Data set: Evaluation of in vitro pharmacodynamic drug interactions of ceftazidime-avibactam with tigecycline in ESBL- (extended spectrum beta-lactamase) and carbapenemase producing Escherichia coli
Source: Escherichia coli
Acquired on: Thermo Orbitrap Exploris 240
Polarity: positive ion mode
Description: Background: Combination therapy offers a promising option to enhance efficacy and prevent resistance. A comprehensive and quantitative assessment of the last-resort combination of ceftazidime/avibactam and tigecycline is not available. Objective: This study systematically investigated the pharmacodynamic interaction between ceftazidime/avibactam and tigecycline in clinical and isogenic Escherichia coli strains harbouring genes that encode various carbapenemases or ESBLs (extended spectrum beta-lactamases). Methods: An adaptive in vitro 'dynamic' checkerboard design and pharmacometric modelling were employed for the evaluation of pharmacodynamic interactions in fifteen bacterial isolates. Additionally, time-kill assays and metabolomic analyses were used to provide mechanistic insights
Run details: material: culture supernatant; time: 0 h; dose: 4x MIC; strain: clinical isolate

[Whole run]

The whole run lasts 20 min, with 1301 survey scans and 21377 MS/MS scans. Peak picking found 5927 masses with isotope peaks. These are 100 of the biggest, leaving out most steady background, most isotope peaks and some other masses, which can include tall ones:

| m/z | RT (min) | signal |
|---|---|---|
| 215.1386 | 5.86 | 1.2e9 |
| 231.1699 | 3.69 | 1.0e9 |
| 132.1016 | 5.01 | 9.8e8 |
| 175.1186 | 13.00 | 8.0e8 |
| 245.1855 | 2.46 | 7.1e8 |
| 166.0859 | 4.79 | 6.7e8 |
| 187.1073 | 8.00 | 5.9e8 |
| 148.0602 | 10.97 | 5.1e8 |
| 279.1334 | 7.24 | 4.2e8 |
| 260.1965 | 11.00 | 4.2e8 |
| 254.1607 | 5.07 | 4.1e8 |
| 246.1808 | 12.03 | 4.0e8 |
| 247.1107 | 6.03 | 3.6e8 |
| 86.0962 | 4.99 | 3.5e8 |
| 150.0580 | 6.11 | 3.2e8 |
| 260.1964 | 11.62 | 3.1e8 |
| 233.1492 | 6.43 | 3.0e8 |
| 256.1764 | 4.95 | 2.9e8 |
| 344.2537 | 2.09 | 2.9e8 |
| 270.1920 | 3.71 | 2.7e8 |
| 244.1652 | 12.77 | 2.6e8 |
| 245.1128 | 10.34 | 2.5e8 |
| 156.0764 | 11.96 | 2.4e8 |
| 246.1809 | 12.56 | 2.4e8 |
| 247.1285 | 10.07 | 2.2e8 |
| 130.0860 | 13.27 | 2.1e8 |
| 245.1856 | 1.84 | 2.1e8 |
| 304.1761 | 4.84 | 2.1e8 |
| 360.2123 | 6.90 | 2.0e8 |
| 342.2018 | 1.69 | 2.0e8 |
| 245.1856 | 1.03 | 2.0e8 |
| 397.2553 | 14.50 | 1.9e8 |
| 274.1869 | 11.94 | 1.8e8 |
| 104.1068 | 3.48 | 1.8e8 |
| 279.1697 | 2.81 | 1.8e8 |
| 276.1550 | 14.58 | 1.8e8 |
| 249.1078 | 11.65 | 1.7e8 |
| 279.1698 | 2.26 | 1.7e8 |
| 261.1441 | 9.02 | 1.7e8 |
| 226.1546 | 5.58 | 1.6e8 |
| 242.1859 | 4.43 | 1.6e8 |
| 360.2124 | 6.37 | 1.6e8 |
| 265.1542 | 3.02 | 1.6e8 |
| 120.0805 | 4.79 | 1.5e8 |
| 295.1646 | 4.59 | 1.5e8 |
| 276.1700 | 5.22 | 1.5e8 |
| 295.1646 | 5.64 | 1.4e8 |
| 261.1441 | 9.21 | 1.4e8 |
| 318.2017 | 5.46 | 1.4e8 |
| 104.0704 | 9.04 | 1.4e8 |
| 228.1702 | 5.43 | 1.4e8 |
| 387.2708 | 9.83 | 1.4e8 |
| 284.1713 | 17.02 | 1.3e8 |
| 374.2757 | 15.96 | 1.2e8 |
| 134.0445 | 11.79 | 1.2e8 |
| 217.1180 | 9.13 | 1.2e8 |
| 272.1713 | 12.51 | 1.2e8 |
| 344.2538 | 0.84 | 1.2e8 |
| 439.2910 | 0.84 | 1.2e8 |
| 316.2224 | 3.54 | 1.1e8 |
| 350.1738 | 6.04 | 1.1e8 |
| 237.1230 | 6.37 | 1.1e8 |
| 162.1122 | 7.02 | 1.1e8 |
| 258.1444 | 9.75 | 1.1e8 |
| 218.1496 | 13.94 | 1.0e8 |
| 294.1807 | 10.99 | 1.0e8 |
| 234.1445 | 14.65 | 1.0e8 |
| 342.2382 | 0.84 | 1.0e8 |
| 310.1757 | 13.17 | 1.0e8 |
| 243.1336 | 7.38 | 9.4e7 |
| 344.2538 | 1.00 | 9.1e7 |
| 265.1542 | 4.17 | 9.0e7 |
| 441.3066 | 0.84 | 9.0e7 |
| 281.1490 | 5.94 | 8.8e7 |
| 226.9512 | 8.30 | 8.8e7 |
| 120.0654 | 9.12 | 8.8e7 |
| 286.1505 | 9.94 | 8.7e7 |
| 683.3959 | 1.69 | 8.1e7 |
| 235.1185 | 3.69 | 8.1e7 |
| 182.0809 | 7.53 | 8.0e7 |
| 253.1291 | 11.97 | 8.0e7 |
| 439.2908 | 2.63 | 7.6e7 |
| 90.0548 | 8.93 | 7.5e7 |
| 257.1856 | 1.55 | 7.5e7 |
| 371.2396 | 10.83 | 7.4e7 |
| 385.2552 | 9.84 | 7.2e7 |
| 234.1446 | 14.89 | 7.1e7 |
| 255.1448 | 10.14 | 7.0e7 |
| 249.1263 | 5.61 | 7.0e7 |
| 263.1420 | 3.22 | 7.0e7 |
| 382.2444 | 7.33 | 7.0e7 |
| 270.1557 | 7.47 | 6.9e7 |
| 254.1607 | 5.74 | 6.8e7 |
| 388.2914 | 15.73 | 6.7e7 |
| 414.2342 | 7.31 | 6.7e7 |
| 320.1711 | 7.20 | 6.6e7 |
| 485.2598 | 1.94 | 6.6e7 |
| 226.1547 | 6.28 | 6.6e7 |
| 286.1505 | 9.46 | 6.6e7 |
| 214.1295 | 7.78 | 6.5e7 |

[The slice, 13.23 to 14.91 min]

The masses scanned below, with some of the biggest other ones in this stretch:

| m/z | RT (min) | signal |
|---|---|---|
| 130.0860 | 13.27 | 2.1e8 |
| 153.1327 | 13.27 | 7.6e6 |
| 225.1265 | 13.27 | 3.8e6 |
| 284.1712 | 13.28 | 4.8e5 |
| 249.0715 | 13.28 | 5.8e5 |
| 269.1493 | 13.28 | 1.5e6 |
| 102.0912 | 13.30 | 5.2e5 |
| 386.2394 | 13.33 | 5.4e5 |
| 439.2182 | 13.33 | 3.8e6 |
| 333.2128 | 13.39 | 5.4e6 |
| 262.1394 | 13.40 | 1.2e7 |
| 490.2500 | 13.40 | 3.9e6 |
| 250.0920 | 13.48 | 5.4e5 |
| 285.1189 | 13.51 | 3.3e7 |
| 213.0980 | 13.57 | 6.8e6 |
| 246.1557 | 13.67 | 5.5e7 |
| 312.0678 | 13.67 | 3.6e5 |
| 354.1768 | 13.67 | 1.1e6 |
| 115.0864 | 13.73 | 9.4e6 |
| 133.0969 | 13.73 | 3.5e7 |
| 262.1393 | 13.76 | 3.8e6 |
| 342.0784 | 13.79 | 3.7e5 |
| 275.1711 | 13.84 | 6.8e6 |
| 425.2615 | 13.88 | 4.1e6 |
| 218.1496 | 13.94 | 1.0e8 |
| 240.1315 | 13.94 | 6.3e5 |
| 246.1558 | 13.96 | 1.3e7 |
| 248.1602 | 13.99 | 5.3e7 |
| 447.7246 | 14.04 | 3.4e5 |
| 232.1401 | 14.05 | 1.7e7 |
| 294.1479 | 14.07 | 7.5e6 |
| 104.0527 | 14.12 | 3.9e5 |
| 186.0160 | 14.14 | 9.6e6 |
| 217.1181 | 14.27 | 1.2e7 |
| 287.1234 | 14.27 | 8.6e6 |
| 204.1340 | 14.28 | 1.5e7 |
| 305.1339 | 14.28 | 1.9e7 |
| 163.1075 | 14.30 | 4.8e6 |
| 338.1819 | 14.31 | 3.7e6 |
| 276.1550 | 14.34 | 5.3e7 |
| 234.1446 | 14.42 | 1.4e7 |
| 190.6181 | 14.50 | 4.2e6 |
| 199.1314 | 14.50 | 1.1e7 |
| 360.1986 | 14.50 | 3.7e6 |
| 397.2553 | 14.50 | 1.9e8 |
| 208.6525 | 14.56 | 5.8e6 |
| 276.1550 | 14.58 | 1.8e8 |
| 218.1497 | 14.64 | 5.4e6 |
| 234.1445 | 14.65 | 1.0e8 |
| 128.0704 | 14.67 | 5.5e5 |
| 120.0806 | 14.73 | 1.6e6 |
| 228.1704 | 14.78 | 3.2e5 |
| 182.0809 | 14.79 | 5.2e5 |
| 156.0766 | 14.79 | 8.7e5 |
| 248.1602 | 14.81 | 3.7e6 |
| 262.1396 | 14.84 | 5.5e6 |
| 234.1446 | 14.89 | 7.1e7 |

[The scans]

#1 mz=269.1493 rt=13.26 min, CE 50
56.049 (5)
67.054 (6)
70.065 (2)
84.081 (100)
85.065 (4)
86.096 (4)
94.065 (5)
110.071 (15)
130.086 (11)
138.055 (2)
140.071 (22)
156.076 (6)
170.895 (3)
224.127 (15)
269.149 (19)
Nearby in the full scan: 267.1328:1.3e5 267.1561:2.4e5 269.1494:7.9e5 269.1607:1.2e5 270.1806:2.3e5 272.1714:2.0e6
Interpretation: Ion formula probably C13H21N2O4+. (p = 0.79). Class: Carboxylic acids and derivatives.
Fragment ions:
  56.049 C3H6N+
  67.054 C5H7+
  84.081 C5H10N+ (loss of C8H11NO4)
  86.096 C5H12N+ (loss of C8H9NO4)
  94.065 C6H8N+ (loss of C7H13NO4)
  130.086 C6H12NO2+ (loss of C7H9NO2)
  140.071 C7H10NO2+ (loss of C6H11NO2)
  224.127 C12H18NO3+ (loss of CH3NO)
  269.149 C13H21N2O4+ precursor

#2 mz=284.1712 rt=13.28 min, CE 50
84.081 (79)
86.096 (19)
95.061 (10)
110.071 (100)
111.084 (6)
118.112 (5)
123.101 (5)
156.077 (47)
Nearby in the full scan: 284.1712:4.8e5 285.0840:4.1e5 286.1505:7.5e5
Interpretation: [M+H]+ of C12H21N5O3; probably lysylhistidine, NCCCCC(N)C(=O)NC(Cc1cnc[nH]1)C(=O)O or a near isomer. (p = 0.71).
Fragment ions:
  84.081 C5H10N+
  86.096 C5H12N+ (loss of C7H10N4O3)
  95.061 C5H7N2+ (loss of C7H15N3O3)
  110.071 C5H8N3+ (loss of C7H14N2O3)
  156.077 C6H10N3O2+ (loss of C6H12N2O)

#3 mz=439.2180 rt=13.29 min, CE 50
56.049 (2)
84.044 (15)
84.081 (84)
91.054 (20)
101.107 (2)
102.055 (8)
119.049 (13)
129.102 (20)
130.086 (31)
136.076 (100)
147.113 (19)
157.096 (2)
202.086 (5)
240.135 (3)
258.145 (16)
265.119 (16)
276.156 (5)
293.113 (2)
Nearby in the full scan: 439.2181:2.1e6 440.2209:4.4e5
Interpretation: [M+H]+ of C20H30N4O7; probably Tyr-Glu-Lys, NCCCCC(NC(=O)C(CCC(=O)O)NC(=O)C(N)Cc1ccc(O)cc1)C(=O)O or a near isomer. (p = 0.71).
Fragment ions:
  84.044 C4H6NO+
  84.081 C5H10N+
  91.054 C7H7+
  102.055 C4H8NO2+
  119.049 C8H7O+
  129.102 C6H13N2O+
  130.086 C6H12NO2+
  136.076 C8H10NO+
  147.113 C6H15N2O2+
  202.086 C12H12NO2+
  258.145 C11H20N3O4+ (loss of C9H11NO3)
  265.119 C13H17N2O4+ (loss of C7H14N2O3)
  276.156 C11H22N3O5+ (loss of C9H9NO2)

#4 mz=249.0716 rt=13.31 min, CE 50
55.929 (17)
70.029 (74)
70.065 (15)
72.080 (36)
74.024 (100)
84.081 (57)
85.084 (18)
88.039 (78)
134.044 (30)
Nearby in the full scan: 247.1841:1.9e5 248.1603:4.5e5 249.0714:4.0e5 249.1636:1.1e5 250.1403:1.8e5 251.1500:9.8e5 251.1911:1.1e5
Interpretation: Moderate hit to Aspartyl-Aspartate, NC(CC(=O)O)C(=O)NC(CC(=O)O)C(=O)O; C8H12N2O7 as [M+H]+. The formula is firmer than the structure.
Fragment ions:
  70.029 C3H4NO+ (loss of C5H9NO6)
  70.065 C4H8N+ (loss of C4H5NO7)
  72.080 C4H10N+ (loss of C4H3NO7)
  74.024 C2H4NO2+ (loss of C6H9NO5)
  84.081 C5H10N+ (loss of C3H3NO7)
  88.039 C3H6NO2+ (loss of C5H7NO5)
  134.044 C4H8NO4+ (loss of C4H5NO3)

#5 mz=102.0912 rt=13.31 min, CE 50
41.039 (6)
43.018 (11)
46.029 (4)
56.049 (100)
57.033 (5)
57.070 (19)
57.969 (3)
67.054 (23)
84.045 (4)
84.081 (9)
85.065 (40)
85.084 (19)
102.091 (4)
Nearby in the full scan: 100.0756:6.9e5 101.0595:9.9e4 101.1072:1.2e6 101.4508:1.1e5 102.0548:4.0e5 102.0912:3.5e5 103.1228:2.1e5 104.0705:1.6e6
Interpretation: Composition C5H12NO+; not identified further. (p = 1.00).
Fragment ions:
  41.039 C3H5+ (loss of C2H7NO)
  43.018 C2H3O+ (loss of C3H9N)
  56.049 C3H6N+ (loss of C2H6O)
  57.033 C3H5O+ (loss of C2H7N)
  57.070 C4H9+ (loss of CH3NO)
  67.054 C5H7+ (loss of H2O + NH3)
  84.081 C5H10N+ (loss of H2O)
  85.065 C5H9O+ (loss of NH3)
  102.091 C5H12NO+ precursor

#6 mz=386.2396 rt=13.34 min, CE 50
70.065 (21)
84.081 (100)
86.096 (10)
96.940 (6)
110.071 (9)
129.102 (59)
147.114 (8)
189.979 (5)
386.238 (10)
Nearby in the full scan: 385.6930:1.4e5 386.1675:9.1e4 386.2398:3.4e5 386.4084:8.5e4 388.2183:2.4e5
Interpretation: C17H32N5O5+; most likely C17H31N5O5 as [M+H]+. No structure assigned. (p = 0.91).
Fragment ions:
  70.065 C4H8N+
  84.081 C5H10N+
  86.096 C5H12N+
  110.071 C5H8N3+
  129.102 C6H13N2O+
  386.238 C17H32N5O5+ precursor

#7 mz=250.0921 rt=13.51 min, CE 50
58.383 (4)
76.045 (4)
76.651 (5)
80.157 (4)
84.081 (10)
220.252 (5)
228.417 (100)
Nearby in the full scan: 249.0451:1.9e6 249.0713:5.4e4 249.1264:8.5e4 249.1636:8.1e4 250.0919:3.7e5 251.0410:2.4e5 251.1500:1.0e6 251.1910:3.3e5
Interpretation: Ion formula probably C9H16NO7+. A better scan would help confirm this. Much of the strong signal is not assigned to this ion.

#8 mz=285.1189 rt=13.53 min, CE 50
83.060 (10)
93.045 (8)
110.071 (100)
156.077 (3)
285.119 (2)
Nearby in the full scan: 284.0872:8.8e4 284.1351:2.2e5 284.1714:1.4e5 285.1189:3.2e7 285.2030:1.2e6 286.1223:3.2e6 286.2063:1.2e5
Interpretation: C11H17N4O5+; most likely C11H16N4O5 as [M+H]+. No structure assigned. (p = 0.99). Class: Carboxylic acids and derivatives.
Fragment ions:
  83.060 C4H7N2+
  93.045 C5H5N2+ (loss of C6H12N2O5)
  110.071 C5H8N3+ (loss of C6H9NO5)
  285.119 C11H17N4O5+ precursor
Chance of each structure for C11H16N4O5 [M+H]+:
  Glutamylhistidine, NC(CCC(=O)O)C(=O)NC(Cc1c[nH]cn1)C(=O)O 23%
  something else 77%

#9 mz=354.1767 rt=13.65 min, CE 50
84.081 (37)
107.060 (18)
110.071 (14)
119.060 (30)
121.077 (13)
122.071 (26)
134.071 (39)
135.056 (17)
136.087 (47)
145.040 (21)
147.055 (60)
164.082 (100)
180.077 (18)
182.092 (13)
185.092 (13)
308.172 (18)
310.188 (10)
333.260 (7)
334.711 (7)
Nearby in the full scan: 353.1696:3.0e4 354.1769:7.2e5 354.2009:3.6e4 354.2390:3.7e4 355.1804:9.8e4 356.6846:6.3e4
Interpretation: C15H24N5O5+; most likely C15H23N5O5 as [M+H]+. No structure assigned. (p = 0.75).
Fragment ions:
  84.081 C5H10N+
  107.060 C6H7N2+
  110.071 C5H8N3+
  119.060 C7H7N2+
  121.077 C7H9N2+
  122.071 C6H8N3+
  134.071 C7H8N3+
  135.056 C7H7N2O+
  136.087 C7H10N3+
  145.040 C8H5N2O+
  147.055 C8H7N2O+
  164.082 C8H10N3O+ (loss of C7H14N2O4)
  180.077 C8H10N3O2+ (loss of C7H14N2O3)
  182.092 C8H12N3O2+ (loss of C7H12N2O3)
  185.092 C8H13N2O3+ (loss of C7H11N3O2)
  308.172 C14H22N5O3+ (loss of CH2O2)

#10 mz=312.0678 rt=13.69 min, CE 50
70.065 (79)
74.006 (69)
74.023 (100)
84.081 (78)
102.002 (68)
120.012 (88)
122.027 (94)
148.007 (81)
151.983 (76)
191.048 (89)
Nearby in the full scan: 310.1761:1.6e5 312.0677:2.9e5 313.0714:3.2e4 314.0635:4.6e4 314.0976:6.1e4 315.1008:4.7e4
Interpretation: C9H18N3O5S2+; most likely C9H17N3O5S2 as [M+H]+. No structure assigned. (p = 0.93). Class: Carboxylic acids and derivatives.
Fragment ions:
  70.065 C4H8N+
  74.006 C2H4NS+
  74.023 C2H4NO2+
  84.081 C5H10N+
  102.002 C3H4NOS+
  120.012 C3H6NO2S+ (loss of C6H12N2O3S)
  122.027 C3H8NO2S+ (loss of C6H10N2O3S)
  148.007 C4H6NO3S+ (loss of C5H12N2O2S)
  151.983 C3H6NO2S2+ (loss of C6H12N2O3)
  191.048 C6H11N2O3S+ (loss of C3H7NO2S)
Chance of each structure for C9H17N3O5S2 [M+H]+:
  CC(N)C(=O)NC(CSSCC(N)C(=O)O)C(=O)O (in silico) 13%
  CC(NC(=O)C(N)CSSCC(N)C(=O)O)C(=O)O (in silico) 3%
  something else 84%

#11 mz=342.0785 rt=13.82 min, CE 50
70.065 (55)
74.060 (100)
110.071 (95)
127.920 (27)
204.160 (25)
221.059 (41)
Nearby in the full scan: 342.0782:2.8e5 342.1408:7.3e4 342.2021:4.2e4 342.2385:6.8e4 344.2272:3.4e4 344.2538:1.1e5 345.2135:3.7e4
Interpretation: C10H20N3O6S2+; most likely C10H19N3O6S2 as [M+H]+. No structure assigned. (p = 0.94).
Fragment ions:
  70.065 C4H8N+
  74.060 C3H8NO+
  110.071 C5H8N3+
  221.059 C7H13N2O4S+ (loss of C3H7NO2S)
Chance of each structure for C10H19N3O6S2 [M+H]+:
  CC(O)C(N)C(=O)NC(CSSCC(N)C(=O)O)C(=O)O (in silico) 20%
  something else 80%

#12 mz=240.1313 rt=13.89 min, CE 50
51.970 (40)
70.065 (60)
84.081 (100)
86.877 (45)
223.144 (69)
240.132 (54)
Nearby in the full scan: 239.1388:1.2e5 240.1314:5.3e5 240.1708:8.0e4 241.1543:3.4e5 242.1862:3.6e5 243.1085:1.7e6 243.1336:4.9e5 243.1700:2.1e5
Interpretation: C9H19N3NaO3+; most likely C9H19N3O3 as [M+Na]+. No structure assigned. This ion alone may not settle the call. (p = 0.92).
Fragment ions:
  70.065 C4H8N+ (loss of C5H11N2NaO3)
  84.081 C5H10N+ (loss of C4H9N2NaO3)
  240.132 C9H19N3NaO3+ precursor

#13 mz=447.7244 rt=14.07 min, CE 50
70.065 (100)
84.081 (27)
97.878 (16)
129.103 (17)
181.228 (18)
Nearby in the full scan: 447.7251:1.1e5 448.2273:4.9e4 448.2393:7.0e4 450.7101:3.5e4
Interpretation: Small ions: 84.081 C5H10N+, 70.065 C4H8N+. Commonly read as 84.081 (lysine or pipecolate immonium), 70.065 (proline immonium), though other structures fit.

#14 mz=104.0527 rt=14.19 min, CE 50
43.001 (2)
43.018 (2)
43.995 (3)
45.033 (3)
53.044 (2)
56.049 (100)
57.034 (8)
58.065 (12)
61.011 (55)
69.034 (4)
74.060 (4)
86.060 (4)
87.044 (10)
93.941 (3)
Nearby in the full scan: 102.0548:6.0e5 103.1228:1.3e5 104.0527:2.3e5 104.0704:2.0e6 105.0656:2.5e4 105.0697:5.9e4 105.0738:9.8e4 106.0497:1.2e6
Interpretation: C4H10NS+; most likely C4H9NS as [M+H]+. No structure assigned. A better scan would help confirm this. (p = 0.77) The spectrum may be mixed.
Fragment ions:
  56.049 C3H6N+ (loss of CH4S)
  58.065 C3H8N+ (loss of CH2S)
  61.011 C2H5S+ (loss of C2H5N)
Chance of each structure for C4H9NS [M+H]+:
  Thiomorpholine, C1CSCCN1 27%
  2-(aziridin-1-yl)ethanethiol, SCCN1CC1 4%
  1-methylsulfanylpropan-2-imine, CSCC(C)=N 3%
  something else 66%

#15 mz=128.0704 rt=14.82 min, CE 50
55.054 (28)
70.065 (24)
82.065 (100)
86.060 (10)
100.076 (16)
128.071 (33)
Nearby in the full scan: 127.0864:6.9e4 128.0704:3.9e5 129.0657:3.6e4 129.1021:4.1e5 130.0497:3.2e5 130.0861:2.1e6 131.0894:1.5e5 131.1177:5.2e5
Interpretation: C6H10NO2+; most likely C6H9NO2 as [M+H]+. No structure assigned. (p = 0.90). Class: Carboxylic acids and derivatives.
Fragment ions:
  55.054 C4H7+ (loss of C2H3NO2)
  70.065 C4H8N+ (loss of C2H2O2)
  82.065 C5H8N+ (loss of CH2O2)
  86.060 C4H8NO+ (loss of C2H2O)
  100.076 C5H10NO+ (loss of CO)
  128.071 C6H10NO2+ precursor
Chance of each structure for C6H9NO2 [M+H]+:
  4-Methylene-proline, C=C1CNC(C(=O)O)C1 15%
  2,3,4,5-tetrahydropyridine-2-carboxylic acid, O=C(O)C1CCCC=N1 6%
  something else 79%

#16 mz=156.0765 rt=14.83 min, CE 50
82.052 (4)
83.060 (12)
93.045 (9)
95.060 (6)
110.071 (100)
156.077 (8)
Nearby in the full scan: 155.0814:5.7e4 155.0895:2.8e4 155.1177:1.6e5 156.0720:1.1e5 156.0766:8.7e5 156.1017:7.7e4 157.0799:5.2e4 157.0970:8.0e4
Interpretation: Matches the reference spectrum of histidine. Formula C6H9N3O2, ion [M+H]+, structure NC(Cc1cnc[nH]1)C(=O)O.
Fragment ions:
  83.060 C4H7N2+ (loss of C2H3NO2)
  93.045 C5H5N2+ (loss of CH5NO2)
  95.060 C5H7N2+ (loss of CH3NO2)
  110.071 C5H8N3+ histidine immonium
  156.077 C6H10N3O2+ precursor

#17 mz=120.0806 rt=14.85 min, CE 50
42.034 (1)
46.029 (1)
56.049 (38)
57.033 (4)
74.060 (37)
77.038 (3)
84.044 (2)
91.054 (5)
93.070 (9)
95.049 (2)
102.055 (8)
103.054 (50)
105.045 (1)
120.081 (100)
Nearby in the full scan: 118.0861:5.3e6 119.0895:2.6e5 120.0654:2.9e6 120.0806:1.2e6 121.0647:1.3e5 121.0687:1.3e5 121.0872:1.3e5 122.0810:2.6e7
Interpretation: Composition C8H10N+; not identified further. May be an in-source fragment. (p = 1.00).
Fragment ions:
  56.049 C3H6N+ (loss of C5H4)
  77.038 C6H5+ (loss of C2H5N)
  91.054 C7H7+ (loss of CH3N)
  93.070 C7H9+ (loss of HCN)
  103.054 C8H7+ (loss of NH3)
  120.081 C8H10N+ precursor

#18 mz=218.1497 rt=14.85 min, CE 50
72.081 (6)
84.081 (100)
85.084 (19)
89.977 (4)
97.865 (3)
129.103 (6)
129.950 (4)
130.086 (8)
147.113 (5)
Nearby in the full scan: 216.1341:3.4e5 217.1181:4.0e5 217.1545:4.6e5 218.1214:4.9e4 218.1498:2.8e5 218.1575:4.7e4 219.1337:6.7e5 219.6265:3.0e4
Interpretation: Composition C9H20N3O3+; not identified further. (p = 0.99).
Fragment ions:
  72.081 C4H10N+ (loss of C5H10N2O3)
  84.081 C5H10N+ (loss of C4H10N2O3)
  129.103 C6H13N2O+ (loss of C3H7NO2)
  130.086 C6H12NO2+ (loss of C3H8N2O)
  147.113 C6H15N2O2+ (loss of C3H5NO)

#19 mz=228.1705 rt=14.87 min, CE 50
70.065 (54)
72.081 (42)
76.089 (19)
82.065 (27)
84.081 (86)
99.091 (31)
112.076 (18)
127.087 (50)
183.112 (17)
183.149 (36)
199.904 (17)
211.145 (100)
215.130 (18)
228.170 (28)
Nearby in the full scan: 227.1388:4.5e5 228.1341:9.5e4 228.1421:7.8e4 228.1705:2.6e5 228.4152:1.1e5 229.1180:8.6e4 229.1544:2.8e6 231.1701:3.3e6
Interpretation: Composition C11H22N3O2+; not identified further. (p = 0.97).
Fragment ions:
  70.065 C4H8N+ (loss of C7H14N2O2)
  72.081 C4H10N+ (loss of C7H12N2O2)
  82.065 C5H8N+ (loss of C6H14N2O2)
  84.081 C5H10N+ (loss of C6H12N2O2)
  99.091 C5H11N2+ (loss of C6H11NO2)
  112.076 C6H10NO+ (loss of C5H12N2O)
  127.087 C6H11N2O+ (loss of C5H11NO)
  183.112 C9H15N2O2+ (loss of C2H7N)
  183.149 C10H19N2O+ (loss of CH3NO)
  211.145 C11H19N2O2+ (loss of NH3)
  228.170 C11H22N3O2+ precursor

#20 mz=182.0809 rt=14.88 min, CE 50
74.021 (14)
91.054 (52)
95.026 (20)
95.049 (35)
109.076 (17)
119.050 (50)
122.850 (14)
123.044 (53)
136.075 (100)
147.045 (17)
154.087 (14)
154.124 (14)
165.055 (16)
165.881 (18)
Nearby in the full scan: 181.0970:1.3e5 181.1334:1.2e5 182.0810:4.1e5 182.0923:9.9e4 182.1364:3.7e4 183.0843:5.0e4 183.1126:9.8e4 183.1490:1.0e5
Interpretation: Best structure, with high confidence: Tyrosine, NC(Cc1ccc(O)cc1)C(=O)O (C9H11NO3, [M+H]+). (p = 0.91).
Fragment ions:
  91.054 C7H7+ benzyl/tropylium
  95.049 C6H7O+ (loss of C3H5NO2)
  119.050 C8H7O+ (loss of CH5NO2)
  123.044 C7H7O2+ (loss of C2H5NO)
  136.075 C8H10NO+ tyrosine immonium
  147.045 C9H7O2+ (loss of H2O + NH3)
  165.055 C9H9O3+ (loss of NH3)
Chance of each structure for C9H11NO3 [M+H]+:
  Tyrosine, NC(Cc1ccc(O)cc1)C(=O)O 91%
  something else 9%

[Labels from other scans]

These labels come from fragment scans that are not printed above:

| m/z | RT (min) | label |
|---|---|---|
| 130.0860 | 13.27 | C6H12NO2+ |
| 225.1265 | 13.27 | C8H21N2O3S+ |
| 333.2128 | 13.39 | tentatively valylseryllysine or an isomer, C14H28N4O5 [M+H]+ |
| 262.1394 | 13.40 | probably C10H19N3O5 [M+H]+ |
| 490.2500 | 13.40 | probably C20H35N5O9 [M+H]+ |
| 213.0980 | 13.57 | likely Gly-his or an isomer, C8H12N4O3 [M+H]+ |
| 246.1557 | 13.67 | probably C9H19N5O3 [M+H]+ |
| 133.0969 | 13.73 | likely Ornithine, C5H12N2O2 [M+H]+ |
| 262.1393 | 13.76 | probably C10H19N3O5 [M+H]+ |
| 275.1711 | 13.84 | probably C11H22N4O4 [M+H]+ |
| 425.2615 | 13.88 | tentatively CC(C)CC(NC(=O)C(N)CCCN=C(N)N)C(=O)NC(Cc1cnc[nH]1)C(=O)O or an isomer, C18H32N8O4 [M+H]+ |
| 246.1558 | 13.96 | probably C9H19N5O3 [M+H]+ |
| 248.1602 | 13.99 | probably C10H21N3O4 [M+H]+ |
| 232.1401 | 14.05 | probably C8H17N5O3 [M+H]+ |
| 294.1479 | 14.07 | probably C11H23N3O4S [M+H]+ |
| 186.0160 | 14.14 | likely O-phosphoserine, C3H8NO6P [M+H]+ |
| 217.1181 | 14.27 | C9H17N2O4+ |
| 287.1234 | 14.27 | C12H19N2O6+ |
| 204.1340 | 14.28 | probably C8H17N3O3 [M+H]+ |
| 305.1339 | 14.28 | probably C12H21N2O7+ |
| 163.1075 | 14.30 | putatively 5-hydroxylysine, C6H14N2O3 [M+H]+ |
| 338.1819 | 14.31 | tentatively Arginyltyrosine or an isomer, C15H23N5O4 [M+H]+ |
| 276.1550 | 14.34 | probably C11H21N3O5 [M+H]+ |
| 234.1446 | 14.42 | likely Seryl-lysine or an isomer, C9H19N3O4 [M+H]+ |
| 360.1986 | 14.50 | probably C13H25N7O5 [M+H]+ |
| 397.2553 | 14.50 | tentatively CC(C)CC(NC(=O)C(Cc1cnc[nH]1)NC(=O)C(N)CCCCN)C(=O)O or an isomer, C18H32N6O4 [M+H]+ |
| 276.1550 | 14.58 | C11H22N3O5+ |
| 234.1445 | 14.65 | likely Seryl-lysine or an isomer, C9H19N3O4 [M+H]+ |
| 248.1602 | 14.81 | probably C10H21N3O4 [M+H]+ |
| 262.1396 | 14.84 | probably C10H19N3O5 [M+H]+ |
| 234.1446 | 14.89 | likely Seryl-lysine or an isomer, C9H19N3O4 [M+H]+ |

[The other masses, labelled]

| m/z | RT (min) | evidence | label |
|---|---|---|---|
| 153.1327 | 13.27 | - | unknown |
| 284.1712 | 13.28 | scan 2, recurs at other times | likely lysylhistidine or an isomer, C12H21N5O3 [M+H]+ (perhaps background, or a peak's tail) |
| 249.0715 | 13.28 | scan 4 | tentatively Aspartyl-Aspartate or an isomer, C8H12N2O7 [M+H]+ |
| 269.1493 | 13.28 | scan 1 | tentatively C13H21N2O4+ |
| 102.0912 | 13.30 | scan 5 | C5H12NO+ |
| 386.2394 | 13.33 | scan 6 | probably C17H31N5O5 [M+H]+ |
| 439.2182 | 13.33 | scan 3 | likely Tyr-Glu-Lys or an isomer, C20H30N4O7 [M+H]+ |
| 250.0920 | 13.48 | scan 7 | tentatively C9H16NO7+ (the spectrum may be mixed) |
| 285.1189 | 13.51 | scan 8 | probably C11H16N4O5 [M+H]+ |
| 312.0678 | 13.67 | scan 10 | probably C9H17N3O5S2 [M+H]+ |
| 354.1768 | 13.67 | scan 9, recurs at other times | probably C15H23N5O5 [M+H]+ (perhaps background, or a peak's tail) |
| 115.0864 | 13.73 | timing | probably [M+H-H2O]+ of the molecule that gives 133.0969 (likely Ornithine) |
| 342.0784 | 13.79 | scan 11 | probably C10H19N3O6S2 [M+H]+ |
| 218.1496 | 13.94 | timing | probably [M+H]+ of the molecule that gives 240.1315 (C9H19N3O3) |
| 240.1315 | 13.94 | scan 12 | probably C9H19N3O3 [M+Na]+ |
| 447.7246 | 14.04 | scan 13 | unknown |
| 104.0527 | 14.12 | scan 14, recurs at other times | probably C4H9NS [M+H]+ (the spectrum may be mixed) (perhaps background, or a peak's tail) |
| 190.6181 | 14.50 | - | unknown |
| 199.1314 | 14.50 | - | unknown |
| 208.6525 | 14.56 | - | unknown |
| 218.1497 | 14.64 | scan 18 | C9H20N3O3+ |
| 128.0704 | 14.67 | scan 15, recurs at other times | probably C6H9NO2 [M+H]+ (perhaps background, or a peak's tail) |
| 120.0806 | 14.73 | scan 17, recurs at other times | C8H10N+ (perhaps background, or a peak's tail) |
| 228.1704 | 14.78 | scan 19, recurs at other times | C11H22N3O2+ (perhaps background, or a peak's tail) |
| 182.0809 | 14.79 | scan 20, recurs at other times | Tyrosine, C9H11NO3 [M+H]+ (perhaps background, or a peak's tail) |
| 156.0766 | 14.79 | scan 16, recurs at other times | putatively histidine, C6H9N3O2 [M+H]+ (perhaps background, or a peak's tail) |

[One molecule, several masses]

- At 13.73 min, 2 masses probably come from one molecule, likely Ornithine (C5H12N2O2): 133.0969 [M+H]+ and 115.0864 [M+H-H2O]+.
- At 13.94 min, 2 masses probably come from one molecule, C9H19N3O3: 240.1315 [M+Na]+ and 218.1496 [M+H]+.